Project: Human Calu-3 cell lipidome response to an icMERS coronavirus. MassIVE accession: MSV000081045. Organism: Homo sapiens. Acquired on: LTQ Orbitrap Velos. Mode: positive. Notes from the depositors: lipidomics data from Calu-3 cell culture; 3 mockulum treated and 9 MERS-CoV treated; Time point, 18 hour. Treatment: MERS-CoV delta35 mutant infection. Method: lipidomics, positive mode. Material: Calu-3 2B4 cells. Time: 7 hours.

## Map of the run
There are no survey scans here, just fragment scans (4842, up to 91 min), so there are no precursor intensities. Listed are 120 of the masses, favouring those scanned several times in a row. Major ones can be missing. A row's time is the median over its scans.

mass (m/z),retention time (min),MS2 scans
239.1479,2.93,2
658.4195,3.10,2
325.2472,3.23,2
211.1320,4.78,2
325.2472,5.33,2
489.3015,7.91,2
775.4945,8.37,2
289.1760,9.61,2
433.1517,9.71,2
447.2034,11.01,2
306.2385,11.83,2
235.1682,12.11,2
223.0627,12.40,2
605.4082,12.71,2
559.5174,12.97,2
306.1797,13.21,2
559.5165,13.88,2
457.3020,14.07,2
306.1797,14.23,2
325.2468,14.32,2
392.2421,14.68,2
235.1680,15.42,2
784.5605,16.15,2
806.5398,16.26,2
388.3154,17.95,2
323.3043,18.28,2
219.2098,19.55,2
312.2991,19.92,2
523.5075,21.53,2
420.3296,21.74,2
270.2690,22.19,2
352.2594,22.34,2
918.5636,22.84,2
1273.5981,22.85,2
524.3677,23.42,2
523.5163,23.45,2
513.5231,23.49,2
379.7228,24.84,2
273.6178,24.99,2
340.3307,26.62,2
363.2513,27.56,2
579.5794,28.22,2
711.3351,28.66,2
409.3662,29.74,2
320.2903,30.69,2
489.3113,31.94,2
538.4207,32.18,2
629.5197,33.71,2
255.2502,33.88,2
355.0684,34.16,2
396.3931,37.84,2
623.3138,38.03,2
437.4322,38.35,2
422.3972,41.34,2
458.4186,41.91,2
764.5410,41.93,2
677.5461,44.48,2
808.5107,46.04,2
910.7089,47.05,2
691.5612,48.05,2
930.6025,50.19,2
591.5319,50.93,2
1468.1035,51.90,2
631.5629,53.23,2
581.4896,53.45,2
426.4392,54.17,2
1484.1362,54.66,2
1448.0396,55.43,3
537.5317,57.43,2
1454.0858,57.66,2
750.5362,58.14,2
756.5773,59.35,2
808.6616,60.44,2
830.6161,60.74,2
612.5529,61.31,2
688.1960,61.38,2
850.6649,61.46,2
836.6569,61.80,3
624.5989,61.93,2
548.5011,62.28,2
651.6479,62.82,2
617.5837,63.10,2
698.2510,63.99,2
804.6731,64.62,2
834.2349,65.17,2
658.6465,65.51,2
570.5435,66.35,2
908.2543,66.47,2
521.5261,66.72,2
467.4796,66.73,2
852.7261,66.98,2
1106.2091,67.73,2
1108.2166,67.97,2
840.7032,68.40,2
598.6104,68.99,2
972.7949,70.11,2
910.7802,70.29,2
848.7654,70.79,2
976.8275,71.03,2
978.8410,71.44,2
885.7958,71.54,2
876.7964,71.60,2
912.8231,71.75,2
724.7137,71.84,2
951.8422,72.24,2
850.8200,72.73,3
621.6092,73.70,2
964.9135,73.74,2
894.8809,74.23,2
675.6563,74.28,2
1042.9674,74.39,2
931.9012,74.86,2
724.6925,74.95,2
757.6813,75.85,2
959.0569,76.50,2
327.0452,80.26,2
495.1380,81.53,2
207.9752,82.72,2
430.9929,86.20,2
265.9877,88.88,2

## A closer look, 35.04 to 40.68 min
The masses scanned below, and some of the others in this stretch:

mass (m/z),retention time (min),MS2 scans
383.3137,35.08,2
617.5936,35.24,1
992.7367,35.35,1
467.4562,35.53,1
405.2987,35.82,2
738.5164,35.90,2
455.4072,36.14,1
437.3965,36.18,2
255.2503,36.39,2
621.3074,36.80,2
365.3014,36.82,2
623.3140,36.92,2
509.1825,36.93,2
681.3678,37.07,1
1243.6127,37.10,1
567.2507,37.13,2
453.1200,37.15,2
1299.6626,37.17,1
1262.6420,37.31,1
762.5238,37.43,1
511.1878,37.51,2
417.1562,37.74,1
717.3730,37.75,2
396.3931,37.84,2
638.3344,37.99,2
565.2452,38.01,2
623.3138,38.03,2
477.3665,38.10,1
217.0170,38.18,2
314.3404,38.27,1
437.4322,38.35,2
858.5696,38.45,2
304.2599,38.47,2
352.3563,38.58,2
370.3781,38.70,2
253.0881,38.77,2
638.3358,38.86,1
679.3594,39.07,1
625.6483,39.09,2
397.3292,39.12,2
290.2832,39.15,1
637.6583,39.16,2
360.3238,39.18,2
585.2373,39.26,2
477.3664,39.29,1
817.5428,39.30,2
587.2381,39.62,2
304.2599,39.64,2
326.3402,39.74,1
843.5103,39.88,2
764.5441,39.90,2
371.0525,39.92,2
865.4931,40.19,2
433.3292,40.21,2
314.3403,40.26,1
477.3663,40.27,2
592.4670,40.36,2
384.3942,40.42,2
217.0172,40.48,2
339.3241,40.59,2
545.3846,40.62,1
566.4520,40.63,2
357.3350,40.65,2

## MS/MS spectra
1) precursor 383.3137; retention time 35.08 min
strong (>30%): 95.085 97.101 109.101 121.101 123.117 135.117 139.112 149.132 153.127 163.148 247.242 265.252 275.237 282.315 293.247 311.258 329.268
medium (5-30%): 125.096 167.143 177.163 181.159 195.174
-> Composition C23H43O4+; not identified further.
Peak assignments:
- m/z 329.268 C19H37O4+
- m/z 311.258 C19H35O3+
- m/z 293.247 C19H33O2+
- m/z 265.252 C18H33O+
- m/z 247.242 C18H31+
- m/z 195.174 C13H23O+
- m/z 181.159 C12H21O+
- m/z 177.163 C13H21+
- m/z 167.143 C11H19O+
- m/z 163.148 C12H19+
- m/z 153.127 C10H17O+
- m/z 149.132 C11H17+
- m/z 139.112 C9H15O+
- m/z 135.117 C10H15+
- m/z 125.096 C8H13O+
- m/z 123.117 C9H15+
- m/z 121.101 C9H13+
- m/z 109.101 C8H13+
- m/z 97.101 C7H13+
- m/z 95.085 C7H11+

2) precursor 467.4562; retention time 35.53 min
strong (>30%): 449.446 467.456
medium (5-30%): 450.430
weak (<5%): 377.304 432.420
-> Composition C29H59N2O2+; not identified further.
Peak assignments:
- m/z 467.456 precursor
- m/z 450.430 C29H56NO2+
- m/z 449.446 C29H57N2O+

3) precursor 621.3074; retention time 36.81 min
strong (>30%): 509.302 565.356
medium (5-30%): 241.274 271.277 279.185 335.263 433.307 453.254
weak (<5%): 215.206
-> Composition C33H51O7P2+; not identified further. This scan alone may not settle the call. Some main peaks are unassigned, so the spectrum may be mixed.

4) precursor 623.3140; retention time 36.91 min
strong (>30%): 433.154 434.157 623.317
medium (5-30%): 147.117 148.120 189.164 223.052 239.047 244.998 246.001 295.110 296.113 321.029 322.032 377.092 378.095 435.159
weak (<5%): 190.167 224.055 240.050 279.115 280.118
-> Tentative composition C33H51O7P2+. The selected precursor is its M+2 isotope peak.

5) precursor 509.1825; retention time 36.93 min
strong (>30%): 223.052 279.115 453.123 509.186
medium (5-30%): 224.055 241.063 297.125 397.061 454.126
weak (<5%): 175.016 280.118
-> Likely metal adduct ion.

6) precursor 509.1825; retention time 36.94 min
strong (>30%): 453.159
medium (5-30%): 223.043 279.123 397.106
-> Formula only (level 4): ion C24H23F2N8O3+; adduct uncertain.
Peak assignments:
- m/z 279.123 C16H15N4O+
- m/z 223.043 C9H5F2N4O+

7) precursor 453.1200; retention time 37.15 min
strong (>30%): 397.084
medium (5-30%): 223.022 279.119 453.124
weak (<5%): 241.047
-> Tentative formulas, best first: C16H22N4NaO10+, score 0.12.

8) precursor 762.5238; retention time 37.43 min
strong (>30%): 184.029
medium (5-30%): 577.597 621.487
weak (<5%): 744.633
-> Tentative composition C40H77NO10P+. Likely class: Glycerophospholipids.
Peak assignments:
- m/z 621.487 C34H70O7P+
- m/z 184.029 C8H9O3P+•

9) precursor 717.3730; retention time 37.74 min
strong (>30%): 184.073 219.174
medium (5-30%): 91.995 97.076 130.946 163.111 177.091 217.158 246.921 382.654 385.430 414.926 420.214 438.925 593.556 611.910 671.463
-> By mass alone: 163.111 C11H15O+, 97.076 C5H9N2+.

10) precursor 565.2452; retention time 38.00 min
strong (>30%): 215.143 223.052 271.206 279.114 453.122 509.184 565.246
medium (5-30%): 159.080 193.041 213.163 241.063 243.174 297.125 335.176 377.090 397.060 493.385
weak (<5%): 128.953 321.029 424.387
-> Tentative composition C29H43O7P2+.
Peak assignments:
- m/z 565.246 precursor
- m/z 509.184 C25H35O7P2+
- m/z 453.122 C21H27O7P2+
- m/z 397.060 C17H19O7P2+
- m/z 377.090 C15H23O7P2+
- m/z 335.176 C19H28O3P+
- m/z 297.125 C15H22O4P+
- m/z 279.114 C15H20O3P+
- m/z 271.206 C19H27O+
- m/z 243.174 C17H23O+
- m/z 241.063 C11H14O4P+
- m/z 223.052 C11H12O3P+
- m/z 215.143 C15H19O+
- m/z 213.163 C16H21+
- m/z 159.080 C11H11O+

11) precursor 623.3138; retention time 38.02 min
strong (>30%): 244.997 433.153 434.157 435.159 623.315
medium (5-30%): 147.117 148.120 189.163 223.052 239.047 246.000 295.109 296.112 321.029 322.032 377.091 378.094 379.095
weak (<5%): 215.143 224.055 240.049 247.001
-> Tentative composition C33H51O7P2+. The selected precursor is its M+2 isotope peak.

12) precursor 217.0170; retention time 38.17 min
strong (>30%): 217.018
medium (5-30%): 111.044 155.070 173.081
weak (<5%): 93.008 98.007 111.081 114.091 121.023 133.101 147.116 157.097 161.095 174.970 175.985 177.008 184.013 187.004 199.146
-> No annotation.

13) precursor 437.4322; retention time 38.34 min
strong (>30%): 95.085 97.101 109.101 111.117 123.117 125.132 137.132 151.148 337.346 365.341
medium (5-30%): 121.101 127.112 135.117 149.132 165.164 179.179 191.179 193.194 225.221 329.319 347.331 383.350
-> C29H57O2+; most likely C29H56O2 as [M+H]+. No structure assigned.
Peak assignments:
- m/z 365.341 C24H45O2+
- m/z 337.346 C23H45O+
- m/z 225.221 C15H29O+
- m/z 193.194 C14H25+
- m/z 191.179 C14H23+
- m/z 179.179 C13H23+
- m/z 165.164 C12H21+
- m/z 151.148 C11H19+
- m/z 149.132 C11H17+
- m/z 137.132 C10H17+
- m/z 135.117 C10H15+
- m/z 127.112 C8H15O+
- m/z 125.132 C9H17+
- m/z 123.117 C9H15+
- m/z 121.101 C9H13+
- m/z 111.117 C8H15+
- m/z 109.101 C8H13+
- m/z 97.101 C7H13+
- m/z 95.085 C7H11+

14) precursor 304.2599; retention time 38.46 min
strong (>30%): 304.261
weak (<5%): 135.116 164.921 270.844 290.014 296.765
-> Composition C18H35NNaO+; not identified further. This ion alone may not settle the call.

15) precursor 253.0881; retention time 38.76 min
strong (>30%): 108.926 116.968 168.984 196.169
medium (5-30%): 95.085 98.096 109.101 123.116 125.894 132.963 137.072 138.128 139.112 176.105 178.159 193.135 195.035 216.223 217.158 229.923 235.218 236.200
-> By mass alone: 139.112 C9H15O+, 123.116 C9H15+, 109.101 C8H13+, 95.085 C7H11+.

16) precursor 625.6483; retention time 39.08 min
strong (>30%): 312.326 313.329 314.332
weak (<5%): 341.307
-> Tentative composition C40H83N2O2+. The selected precursor is its M+2 isotope peak.

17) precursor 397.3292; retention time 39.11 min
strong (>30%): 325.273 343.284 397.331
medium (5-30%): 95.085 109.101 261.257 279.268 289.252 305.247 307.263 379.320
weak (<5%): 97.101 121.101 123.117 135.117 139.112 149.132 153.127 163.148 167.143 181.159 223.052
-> Composition C24H45O4+; not identified further.
Peak assignments:
- m/z 397.331 precursor
- m/z 379.320 C24H43O3+
- m/z 343.284 C20H39O4+
- m/z 325.273 C20H37O3+
- m/z 307.263 C20H35O2+
- m/z 279.268 C19H35O+
- m/z 261.257 C19H33+
- m/z 181.159 C12H21O+
- m/z 167.143 C11H19O+
- m/z 153.127 C10H17O+
- m/z 149.132 C11H17+
- m/z 139.112 C9H15O+
- m/z 135.117 C10H15+
- m/z 123.117 C9H15+
- m/z 121.101 C9H13+
- m/z 109.101 C8H13+
- m/z 97.101 C7H13+
- m/z 95.085 C7H11+
Possible structures for C24H44O4 [M+H]+ (probability):
- 1,6-dioxacyclohexacosane-7,26-dione, O=C1CCCCCCCCCCCCCCCCCCC(=O)OCCCCO1 (11%)
- something else (89%)

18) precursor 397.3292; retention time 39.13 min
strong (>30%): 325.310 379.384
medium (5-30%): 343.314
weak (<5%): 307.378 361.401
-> Tentative composition C24H45O4+.
Peak assignments:
- m/z 325.310 C21H41O2+

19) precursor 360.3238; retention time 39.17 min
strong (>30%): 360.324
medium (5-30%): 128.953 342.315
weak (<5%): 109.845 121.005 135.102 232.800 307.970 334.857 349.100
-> Tentative composition C24H42NO+.

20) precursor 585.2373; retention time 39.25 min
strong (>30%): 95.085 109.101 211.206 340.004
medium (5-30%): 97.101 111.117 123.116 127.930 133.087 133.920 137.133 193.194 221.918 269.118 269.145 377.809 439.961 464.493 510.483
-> By mass alone: 137.133 C10H17+, 133.087 C6H13O3+, 123.116 C9H15+, 111.117 C8H15+, 109.101 C8H13+, 97.101 C7H13+, 95.085 C7H11+.

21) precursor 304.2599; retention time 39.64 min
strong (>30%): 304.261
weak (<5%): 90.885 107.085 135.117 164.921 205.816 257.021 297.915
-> Composition C18H35NNaO+; not identified further. This ion alone may not settle the call.

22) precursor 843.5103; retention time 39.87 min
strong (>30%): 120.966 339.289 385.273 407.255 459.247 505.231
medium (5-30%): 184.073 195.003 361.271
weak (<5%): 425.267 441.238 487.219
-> Tentative composition C46H77NaO10P+.
Peak assignments:
- m/z 505.231 C25H39NaO7P+
- m/z 487.219 C25H37NaO6P+
- m/z 459.247 C21H41NaO7P+
- m/z 385.273 C25H37O3+
- m/z 361.271 C21H38NaO3+
- m/z 339.289 C21H39O3+
- m/z 195.003 C3H9NaO6P+

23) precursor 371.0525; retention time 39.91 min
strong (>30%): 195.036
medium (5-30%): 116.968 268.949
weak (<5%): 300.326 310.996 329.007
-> Likely metal adduct ion.

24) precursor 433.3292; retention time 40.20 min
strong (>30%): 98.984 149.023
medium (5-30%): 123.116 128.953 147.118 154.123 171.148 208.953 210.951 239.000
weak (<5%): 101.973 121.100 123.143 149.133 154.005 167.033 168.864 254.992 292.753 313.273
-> Tentative composition C27H45O4+.
Peak assignments:
- m/z 167.033 C8H7O4+
- m/z 149.023 C8H5O3+
- m/z 123.116 C9H15+
Possible structures for C27H44O4 [M+H]+ (probability):
- 2-O-decyl 1-O-nonyl benzene-1,2-dicarboxylate, CCCCCCCCCCOC(=O)c1ccccc1C(=O)OCCCCCCCCC (16%)
- something else (84%)

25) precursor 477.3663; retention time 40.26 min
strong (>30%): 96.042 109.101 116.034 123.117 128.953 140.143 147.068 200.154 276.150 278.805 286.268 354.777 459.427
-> Tentative composition C28H49N2O4+.

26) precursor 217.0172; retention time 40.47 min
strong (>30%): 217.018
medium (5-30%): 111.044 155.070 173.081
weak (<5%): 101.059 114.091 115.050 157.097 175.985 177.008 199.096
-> By mass alone: 111.044 C6H7O2+.

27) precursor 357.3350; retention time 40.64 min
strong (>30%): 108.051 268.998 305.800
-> Tentative composition C22H45O3+. This ion alone may not settle the call.

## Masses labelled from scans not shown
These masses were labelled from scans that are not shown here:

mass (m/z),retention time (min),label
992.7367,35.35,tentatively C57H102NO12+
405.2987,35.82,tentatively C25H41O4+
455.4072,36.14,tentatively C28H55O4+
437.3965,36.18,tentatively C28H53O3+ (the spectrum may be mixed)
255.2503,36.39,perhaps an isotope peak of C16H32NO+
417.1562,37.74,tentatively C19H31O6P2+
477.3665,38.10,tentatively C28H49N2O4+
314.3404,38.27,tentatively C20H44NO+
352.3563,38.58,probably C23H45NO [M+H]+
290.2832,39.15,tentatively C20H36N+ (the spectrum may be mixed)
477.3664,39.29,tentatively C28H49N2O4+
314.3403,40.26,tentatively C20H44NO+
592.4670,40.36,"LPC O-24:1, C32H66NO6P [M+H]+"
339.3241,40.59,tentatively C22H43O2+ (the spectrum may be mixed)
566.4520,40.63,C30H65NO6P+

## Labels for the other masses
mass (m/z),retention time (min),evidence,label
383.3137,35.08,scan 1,C23H43O4+
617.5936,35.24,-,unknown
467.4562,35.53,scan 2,C29H59N2O2+
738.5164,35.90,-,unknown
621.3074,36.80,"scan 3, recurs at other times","probably C33H51O7P2+ (the spectrum may be mixed) (perhaps background, or a peak's tail)"
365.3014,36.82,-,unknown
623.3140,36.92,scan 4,perhaps an isotope peak of C33H51O7P2+
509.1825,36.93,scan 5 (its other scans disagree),probably a metal adduct ion
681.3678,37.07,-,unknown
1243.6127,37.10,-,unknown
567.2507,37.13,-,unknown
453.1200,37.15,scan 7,unknown
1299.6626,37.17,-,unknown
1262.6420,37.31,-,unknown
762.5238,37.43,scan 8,tentatively C40H77NO10P+
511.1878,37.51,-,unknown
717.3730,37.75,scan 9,unknown
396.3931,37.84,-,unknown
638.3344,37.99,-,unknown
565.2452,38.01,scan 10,tentatively C29H43O7P2+
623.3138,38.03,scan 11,perhaps an isotope peak of C33H51O7P2+
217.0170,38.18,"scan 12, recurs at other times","unknown (perhaps background, or a peak's tail)"
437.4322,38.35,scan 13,probably C29H56O2 [M+H]+
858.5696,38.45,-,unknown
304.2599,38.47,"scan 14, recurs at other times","probably C18H35NNaO+ (perhaps background, or a peak's tail)"
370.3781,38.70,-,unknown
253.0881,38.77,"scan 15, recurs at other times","unknown (perhaps background, or a peak's tail)"
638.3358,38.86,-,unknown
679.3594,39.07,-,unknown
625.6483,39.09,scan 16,perhaps an isotope peak of C40H83N2O2+
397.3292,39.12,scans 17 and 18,C24H45O4+
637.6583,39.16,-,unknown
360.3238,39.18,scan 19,tentatively C24H42NO+
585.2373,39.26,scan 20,unknown
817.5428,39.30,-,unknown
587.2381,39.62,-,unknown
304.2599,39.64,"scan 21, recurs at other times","probably C18H35NNaO+ (perhaps background, or a peak's tail)"
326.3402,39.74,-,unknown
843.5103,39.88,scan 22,tentatively C46H77NaO10P+
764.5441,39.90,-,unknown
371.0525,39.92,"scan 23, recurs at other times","probably a metal adduct ion (perhaps background, or a peak's tail)"
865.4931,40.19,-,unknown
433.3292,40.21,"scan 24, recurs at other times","tentatively C27H45O4+ (perhaps background, or a peak's tail)"
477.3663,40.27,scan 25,tentatively C28H49N2O4+
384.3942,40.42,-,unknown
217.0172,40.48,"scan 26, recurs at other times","unknown (perhaps background, or a peak's tail)"
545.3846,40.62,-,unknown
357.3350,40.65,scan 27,tentatively C22H45O3+